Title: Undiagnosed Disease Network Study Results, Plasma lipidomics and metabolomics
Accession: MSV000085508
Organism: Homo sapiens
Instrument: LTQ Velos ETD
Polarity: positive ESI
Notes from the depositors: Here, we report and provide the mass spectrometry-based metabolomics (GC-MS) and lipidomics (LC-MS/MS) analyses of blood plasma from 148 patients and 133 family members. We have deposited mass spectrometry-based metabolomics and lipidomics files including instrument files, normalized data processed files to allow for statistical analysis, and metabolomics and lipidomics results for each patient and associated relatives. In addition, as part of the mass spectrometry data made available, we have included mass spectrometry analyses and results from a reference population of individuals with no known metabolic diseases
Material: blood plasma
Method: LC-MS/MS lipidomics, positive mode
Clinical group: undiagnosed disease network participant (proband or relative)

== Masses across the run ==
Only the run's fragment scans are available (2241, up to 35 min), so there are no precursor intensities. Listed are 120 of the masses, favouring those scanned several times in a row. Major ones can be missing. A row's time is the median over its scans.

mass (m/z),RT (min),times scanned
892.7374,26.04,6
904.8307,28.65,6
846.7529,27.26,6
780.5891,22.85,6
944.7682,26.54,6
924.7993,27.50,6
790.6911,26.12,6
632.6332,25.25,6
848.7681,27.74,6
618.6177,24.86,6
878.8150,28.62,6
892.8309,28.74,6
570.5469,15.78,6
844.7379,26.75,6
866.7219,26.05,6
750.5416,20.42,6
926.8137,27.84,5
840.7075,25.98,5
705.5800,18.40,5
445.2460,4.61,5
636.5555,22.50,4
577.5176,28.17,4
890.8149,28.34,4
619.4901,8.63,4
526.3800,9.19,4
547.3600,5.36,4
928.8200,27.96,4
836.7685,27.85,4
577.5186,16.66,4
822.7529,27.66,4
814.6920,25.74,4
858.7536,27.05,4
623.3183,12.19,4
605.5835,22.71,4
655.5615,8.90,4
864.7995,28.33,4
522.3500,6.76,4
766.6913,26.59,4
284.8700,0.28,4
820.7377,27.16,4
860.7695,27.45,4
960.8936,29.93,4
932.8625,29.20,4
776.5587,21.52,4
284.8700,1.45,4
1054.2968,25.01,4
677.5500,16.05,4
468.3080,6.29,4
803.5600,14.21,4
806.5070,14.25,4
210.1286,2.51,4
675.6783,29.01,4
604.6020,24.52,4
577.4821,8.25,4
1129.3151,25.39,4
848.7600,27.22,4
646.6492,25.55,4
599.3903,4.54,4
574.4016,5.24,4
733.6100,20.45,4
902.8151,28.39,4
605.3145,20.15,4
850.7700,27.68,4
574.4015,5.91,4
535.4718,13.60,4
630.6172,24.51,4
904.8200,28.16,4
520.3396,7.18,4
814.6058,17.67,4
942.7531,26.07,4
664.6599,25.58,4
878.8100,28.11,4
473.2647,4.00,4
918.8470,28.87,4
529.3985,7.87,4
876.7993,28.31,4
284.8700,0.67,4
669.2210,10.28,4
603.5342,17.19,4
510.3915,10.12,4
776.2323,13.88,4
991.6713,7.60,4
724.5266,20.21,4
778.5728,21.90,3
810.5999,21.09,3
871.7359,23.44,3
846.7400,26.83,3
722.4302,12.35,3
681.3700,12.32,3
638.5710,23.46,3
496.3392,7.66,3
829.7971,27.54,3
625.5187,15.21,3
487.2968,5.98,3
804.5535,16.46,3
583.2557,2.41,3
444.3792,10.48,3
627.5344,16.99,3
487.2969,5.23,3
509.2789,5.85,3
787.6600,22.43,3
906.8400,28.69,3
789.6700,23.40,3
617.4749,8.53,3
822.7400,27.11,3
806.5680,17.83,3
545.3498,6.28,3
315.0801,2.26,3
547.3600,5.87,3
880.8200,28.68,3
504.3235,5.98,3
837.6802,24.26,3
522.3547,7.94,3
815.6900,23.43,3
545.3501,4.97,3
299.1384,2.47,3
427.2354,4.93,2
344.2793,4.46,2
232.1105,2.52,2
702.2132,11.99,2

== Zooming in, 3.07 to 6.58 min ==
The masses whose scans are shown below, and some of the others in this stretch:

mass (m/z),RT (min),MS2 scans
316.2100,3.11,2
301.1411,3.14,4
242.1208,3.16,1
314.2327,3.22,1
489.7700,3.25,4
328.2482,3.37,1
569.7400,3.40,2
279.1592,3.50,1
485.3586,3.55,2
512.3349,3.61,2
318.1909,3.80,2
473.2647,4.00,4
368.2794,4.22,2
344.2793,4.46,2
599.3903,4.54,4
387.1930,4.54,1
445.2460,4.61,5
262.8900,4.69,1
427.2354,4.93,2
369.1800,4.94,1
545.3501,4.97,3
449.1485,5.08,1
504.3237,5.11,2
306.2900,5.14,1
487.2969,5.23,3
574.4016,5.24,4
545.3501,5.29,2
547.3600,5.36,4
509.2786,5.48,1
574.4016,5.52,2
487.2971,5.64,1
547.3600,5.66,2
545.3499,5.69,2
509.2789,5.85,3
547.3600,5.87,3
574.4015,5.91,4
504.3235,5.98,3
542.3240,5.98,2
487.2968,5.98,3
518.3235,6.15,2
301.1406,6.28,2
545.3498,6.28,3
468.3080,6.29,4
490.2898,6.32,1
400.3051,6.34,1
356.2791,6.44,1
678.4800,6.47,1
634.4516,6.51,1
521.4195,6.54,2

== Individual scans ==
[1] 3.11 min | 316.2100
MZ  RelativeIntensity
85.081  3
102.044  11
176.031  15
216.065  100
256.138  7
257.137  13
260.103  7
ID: Ion formula C16H30NO5+; adduct and structure open. This scan alone may not settle the call. Much of the strong signal is not assigned to this ion.

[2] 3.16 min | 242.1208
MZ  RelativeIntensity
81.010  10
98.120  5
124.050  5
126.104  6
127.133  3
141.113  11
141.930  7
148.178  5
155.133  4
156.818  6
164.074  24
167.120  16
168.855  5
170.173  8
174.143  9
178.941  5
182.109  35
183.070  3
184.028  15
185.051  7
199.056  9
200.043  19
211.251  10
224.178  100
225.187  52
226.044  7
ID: Tentative composition C12H20NO2S+. This scan alone may not settle the call. Much of the strong signal is not assigned to this ion.

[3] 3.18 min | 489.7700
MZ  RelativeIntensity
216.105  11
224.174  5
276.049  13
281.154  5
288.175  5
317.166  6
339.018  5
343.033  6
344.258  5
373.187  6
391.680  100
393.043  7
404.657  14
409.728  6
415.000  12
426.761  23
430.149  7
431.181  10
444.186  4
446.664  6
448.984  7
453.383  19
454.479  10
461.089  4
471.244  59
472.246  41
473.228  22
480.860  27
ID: Likely inorganic or metal-containing ion. This scan alone may not settle the call.

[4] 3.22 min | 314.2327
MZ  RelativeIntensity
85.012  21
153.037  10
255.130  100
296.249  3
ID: Ion formula C17H32NO4+; adduct and structure open. This scan alone may not settle the call. Much of the strong signal is not assigned to this ion.

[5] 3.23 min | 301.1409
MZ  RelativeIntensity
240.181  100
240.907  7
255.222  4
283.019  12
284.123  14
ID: Ion formula C16H22NaO4+; adduct and structure open. This ion alone may not settle the call. Much of the strong signal is not assigned to this ion.

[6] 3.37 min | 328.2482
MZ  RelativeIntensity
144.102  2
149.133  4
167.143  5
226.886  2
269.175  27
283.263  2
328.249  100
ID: Ion formula C18H34NO4+; adduct and structure open.
Peak formulas, by exact mass: 144.102 C7H14NO2+; 149.133 C11H17+; 167.143 C11H19O+; 269.175 C15H25O4+ (C3H9N lost); 328.249 C18H34NO4+ (precursor)

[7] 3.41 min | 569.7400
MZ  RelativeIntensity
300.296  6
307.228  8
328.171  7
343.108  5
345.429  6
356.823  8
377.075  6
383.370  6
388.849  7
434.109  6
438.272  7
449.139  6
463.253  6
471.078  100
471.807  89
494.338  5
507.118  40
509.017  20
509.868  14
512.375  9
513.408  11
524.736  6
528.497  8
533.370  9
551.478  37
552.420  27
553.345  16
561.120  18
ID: Likely inorganic or metal-containing ion. This scan alone may not settle the call.

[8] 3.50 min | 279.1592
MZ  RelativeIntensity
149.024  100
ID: C16H23O4+; most likely C16H22O4 as [M+H]+. No structure assigned. Likely class: Benzene and substituted derivatives. This scan alone may not settle the call.
Peak formulas, by exact mass: 149.024 C8H5O3+

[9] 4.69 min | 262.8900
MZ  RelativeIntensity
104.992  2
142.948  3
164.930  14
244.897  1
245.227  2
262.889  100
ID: Likely inorganic or metal-containing ion.

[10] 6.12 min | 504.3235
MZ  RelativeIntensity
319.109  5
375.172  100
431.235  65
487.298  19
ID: Tentative composition C29H47NO4P+.
Peak formulas, by exact mass: 319.109 C17H20O4P+; 375.172 C21H28O4P+; 431.235 C25H36O4P+ (C4H11N lost); 487.298 C29H44O4P+ (NH3 lost)
Structure candidates for C29H43O4P [M+NH4]+, most likely first: CC(C)(C)c1cc2c(c(C(C)(C)C)c1)OP(=O)(O)Oc1c(cc(C(C)(C)C)cc1C(C)(C)C)C2 (0.47); other (0.53)

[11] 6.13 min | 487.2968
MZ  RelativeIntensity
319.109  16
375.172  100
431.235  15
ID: [M+H]+ of C29H43O4P; best candidate, uncertain: CC(C)(C)c1cc2c(c(C(C)(C)C)c1)OP(=O)(O)Oc1c(cc(C(C)(C)C)cc1C(C)(C)C)C2.
Peak formulas, by exact mass: 319.109 C17H20O4P+; 375.172 C21H28O4P+; 431.235 C25H36O4P+ (C4H8 lost)
Structure candidates for C29H43O4P [M+H]+, most likely first: CC(C)(C)c1cc2c(c(C(C)(C)C)c1)OP(=O)(O)Oc1c(cc(C(C)(C)C)cc1C(C)(C)C)C2 (0.53); CC(C)(C)c1ccc2c(C(C)(C)C)c1Cc1c(C(C)(C)C)ccc(c1C(C)(C)C)OP(=O)(O)O2 (0.04); COP1(=O)Oc2c(cc(C(C)(C)C)cc2C(C)(C)C)-c2cc(C(C)(C)C)cc(C(C)(C)C)c2O1 (0.04); CC(C)(C)c1cc2c(c(C(C)(C)C)c1)Cc1c(cc(C(C)(C)C)cc1C(C)(C)C)OP(=O)(O)O2 (0.04); other (0.35)

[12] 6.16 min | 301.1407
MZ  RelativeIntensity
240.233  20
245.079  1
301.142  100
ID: Ion formula C16H22NaO4+; adduct and structure open. This ion alone may not settle the call.

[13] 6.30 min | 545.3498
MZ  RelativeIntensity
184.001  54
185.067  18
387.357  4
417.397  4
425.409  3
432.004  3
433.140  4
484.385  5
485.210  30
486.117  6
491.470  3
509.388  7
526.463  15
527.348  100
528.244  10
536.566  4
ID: Tentative composition C31H50N2O4P+. This ion alone may not settle the call. Much of the strong signal is not assigned to this ion.

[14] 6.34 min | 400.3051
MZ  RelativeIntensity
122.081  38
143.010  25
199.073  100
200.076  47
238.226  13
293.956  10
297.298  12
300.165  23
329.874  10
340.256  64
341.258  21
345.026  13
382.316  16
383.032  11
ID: Tentative composition C22H42NO5+. This scan alone may not settle the call.

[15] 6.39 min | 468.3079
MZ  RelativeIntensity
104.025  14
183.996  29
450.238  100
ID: Tentative composition C22H47NO7P+. This scan alone may not settle the call. Much of the strong signal is not assigned to this ion.

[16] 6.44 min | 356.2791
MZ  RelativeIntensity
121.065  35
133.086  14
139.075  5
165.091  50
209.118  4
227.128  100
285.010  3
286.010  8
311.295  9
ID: [M+NH4]+ of C20H34O4; best candidate, uncertain: CC(C)(C)CC(C)(C)c1ccc(OCCOCCOCCO)cc1.
Peak formulas, by exact mass: 121.065 C8H9O+; 139.075 C8H11O2+; 165.091 C10H13O2+; 227.128 C12H19O4+
Structure candidates for C20H34O4 [M+NH4]+, most likely first: CC(C)(C)CC(C)(C)c1ccc(OCCOCCOCCO)cc1 (0.64); CCCCCC(C)(C)c1ccc(OCCOCCOCCO)cc1 (0.06); other (0.30)

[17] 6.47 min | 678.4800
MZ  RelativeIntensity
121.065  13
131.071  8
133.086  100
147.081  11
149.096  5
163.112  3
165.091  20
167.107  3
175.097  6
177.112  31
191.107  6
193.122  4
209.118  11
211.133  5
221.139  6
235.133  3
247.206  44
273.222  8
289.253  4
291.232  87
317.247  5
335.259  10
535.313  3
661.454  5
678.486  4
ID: Tentatively CCCCCCCCCc1ccc(OCCOCCOCCOCCOCCOCCOCCOCCOCCOCCO)cc1 or a related isomer (C35H64O11, [M+NH4]+).
Peak formulas, by exact mass: 121.065 C8H9O+; 131.071 C6H11O3+; 133.086 C6H13O3+; 147.081 C10H11O+; 149.096 C10H13O+; 165.091 C10H13O2+; 175.097 C8H15O4+; 177.112 C8H17O4+; 191.107 C12H15O2+; 209.118 C12H17O3+; 211.133 C12H19O3+; 221.139 C10H21O5+; 247.206 C17H27O+; 273.222 C19H29O+; 289.253 C20H33O+; 291.232 C19H31O2+; 317.247 C21H33O2+; 335.259 C21H35O3+; 661.454 C35H65O11+ (NH3 lost); 678.486 C35H68NO11+ (precursor)
Structure candidates for C35H64O11 [M+NH4]+, most likely first: CCCCCCCCCc1ccc(OCCOCCOCCOCCOCCOCCOCCOCCOCCOCCO)cc1 (0.34); CC(C)CC(C)CC(C)c1ccc(OCCOCCOCCOCCOCCOCCOCCOCCOCCOCCO)cc1 (0.06); CCC(C)CCC(CC)c1ccc(OCCOCCOCCOCCOCCOCCOCCOCCOCCOCCO)cc1 (0.06); CCCCCCC(C)(C)c1ccc(OCCOCCOCCOCCOCCOCCOCCOCCOCCOCCO)cc1 (0.04); CC(C)CCCCCCc1ccc(OCCOCCOCCOCCOCCOCCOCCOCCOCCOCCO)cc1 (0.03); other (0.47)

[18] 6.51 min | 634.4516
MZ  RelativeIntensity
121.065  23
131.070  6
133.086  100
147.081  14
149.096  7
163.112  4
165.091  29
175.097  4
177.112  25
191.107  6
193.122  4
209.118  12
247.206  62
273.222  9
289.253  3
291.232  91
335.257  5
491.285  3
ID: [M+NH4]+ of C33H60O10; best candidate, uncertain: Nonoxynol-9, CCCCCCCCCc1ccc(OCCOCCOCCOCCOCCOCCOCCOCCOCCO)cc1.
Peak formulas, by exact mass: 121.065 C8H9O+; 131.070 C6H11O3+; 133.086 C6H13O3+; 147.081 C10H11O+; 149.096 C10H13O+; 163.112 C11H15O+; 165.091 C10H13O2+; 177.112 C8H17O4+; 191.107 C12H15O2+; 193.122 C12H17O2+; 209.118 C12H17O3+; 247.206 C17H27O+; 273.222 C19H29O+; 291.232 C19H31O2+; 335.257 C21H35O3+
Structure candidates for C33H60O10 [M+NH4]+, most likely first: Nonoxynol-9, CCCCCCCCCc1ccc(OCCOCCOCCOCCOCCOCCOCCOCCOCCO)cc1 (0.52); CCC(C)CCC(CC)c1ccc(OCCOCCOCCOCCOCCOCCOCCOCCOCCO)cc1 (0.07); CCC(C)CC(C)(CC)c1ccc(OCCOCCOCCOCCOCCOCCOCCOCCOCCO)cc1 (0.06); CCCCCCC(C)(C)c1ccc(OCCOCCOCCOCCOCCOCCOCCOCCOCCO)cc1 (0.05); other (0.30)

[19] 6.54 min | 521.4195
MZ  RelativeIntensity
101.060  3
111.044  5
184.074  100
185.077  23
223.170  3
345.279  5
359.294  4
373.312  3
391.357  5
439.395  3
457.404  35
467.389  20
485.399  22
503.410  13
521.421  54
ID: Precursor loses H2O to 503.410, 2 H2O to 485.399, 3 H2O to 467.389, CH2O2 + H2O to 457.404. By mass alone: 111.044 C6H7O2+. No formula scored well. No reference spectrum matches.

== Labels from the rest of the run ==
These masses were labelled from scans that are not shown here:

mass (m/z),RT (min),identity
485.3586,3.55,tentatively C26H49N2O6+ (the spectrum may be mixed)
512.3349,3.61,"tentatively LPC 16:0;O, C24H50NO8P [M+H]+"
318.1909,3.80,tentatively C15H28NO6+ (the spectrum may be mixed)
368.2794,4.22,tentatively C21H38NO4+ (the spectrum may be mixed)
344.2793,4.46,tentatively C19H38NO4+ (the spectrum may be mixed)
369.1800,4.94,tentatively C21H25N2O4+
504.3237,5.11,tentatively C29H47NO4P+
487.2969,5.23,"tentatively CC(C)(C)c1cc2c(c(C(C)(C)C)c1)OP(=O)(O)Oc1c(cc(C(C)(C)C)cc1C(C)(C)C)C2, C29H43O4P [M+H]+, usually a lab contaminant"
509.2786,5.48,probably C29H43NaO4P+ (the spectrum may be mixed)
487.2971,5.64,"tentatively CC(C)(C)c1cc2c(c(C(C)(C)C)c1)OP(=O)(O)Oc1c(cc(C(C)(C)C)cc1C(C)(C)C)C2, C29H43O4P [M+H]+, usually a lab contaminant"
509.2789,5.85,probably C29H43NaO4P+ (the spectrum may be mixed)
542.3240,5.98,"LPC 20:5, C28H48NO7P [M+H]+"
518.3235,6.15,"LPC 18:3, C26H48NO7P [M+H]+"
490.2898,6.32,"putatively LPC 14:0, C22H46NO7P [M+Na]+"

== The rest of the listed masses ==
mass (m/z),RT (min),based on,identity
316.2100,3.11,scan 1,probably C16H30NO5+ (the spectrum may be mixed)
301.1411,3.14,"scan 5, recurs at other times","probably C16H22NaO4+ (the spectrum may be mixed) (perhaps background, or a peak's tail)"
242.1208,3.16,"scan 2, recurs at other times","tentatively C12H20NO2S+ (the spectrum may be mixed) (perhaps background, or a peak's tail)"
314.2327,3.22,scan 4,probably C17H32NO4+ (the spectrum may be mixed)
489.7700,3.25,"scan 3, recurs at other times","probably an inorganic or metal-containing ion (perhaps background, or a peak's tail)"
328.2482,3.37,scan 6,C18H34NO4+
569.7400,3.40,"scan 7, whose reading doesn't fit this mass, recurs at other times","unknown (perhaps background, or a peak's tail)"
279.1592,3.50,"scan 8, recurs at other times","probably C16H22O4 [M+H]+ (perhaps background, or a peak's tail)"
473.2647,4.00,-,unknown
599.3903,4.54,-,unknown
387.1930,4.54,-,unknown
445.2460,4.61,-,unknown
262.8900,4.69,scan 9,probably an inorganic or metal-containing ion
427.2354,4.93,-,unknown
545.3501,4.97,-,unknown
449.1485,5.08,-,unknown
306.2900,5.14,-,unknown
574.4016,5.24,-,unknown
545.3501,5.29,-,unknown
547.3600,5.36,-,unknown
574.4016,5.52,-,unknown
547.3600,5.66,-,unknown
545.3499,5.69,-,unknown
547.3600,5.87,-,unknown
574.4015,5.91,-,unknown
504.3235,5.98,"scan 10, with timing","probably [M+NH4]+ of the molecule that gives 487.2968 (C29H43O4P), usually a lab contaminant"
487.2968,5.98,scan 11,"tentatively CC(C)(C)c1cc2c(c(C(C)(C)C)c1)OP(=O)(O)Oc1c(cc(C(C)(C)C)cc1C(C)(C)C)C2, C29H43O4P [M+H]+, usually a lab contaminant"
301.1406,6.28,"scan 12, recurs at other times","probably C16H22NaO4+ (perhaps background, or a peak's tail)"
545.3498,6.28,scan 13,tentatively C31H50N2O4P+ (the spectrum may be mixed)
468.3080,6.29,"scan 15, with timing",probably [M+H]+ of the molecule that gives 490.2898 (putatively LPC 14:0)
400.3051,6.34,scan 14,tentatively C22H42NO5+
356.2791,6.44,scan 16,"tentatively CC(C)(C)CC(C)(C)c1ccc(OCCOCCOCCO)cc1, C20H34O4 [M+NH4]+, usually a lab contaminant"
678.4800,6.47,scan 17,"tentatively CCCCCCCCCc1ccc(OCCOCCOCCOCCOCCOCCOCCOCCOCCOCCO)cc1 or an isomer, C35H64O11 [M+NH4]+, usually a lab contaminant"
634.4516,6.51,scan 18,"tentatively Nonoxynol-9, C33H60O10 [M+NH4]+, usually a lab contaminant"
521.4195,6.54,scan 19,unknown

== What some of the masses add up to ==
- At 5.98 min, 2 masses probably come from one molecule, tentatively CC(C)(C)c1cc2c(c(C(C)(C)C)c1)OP(=O)(O)Oc1c(cc(C(C)(C)C)cc1C(C)(C)C)C2 (C29H43O4P), usually a lab contaminant: 487.2968 [M+H]+ and 504.3235 [M+NH4]+.
- At 6.32 min, 2 masses probably come from one molecule, putatively LPC 14:0 (C22H46NO7P): 490.2898 [M+Na]+ and 468.3080 [M+H]+.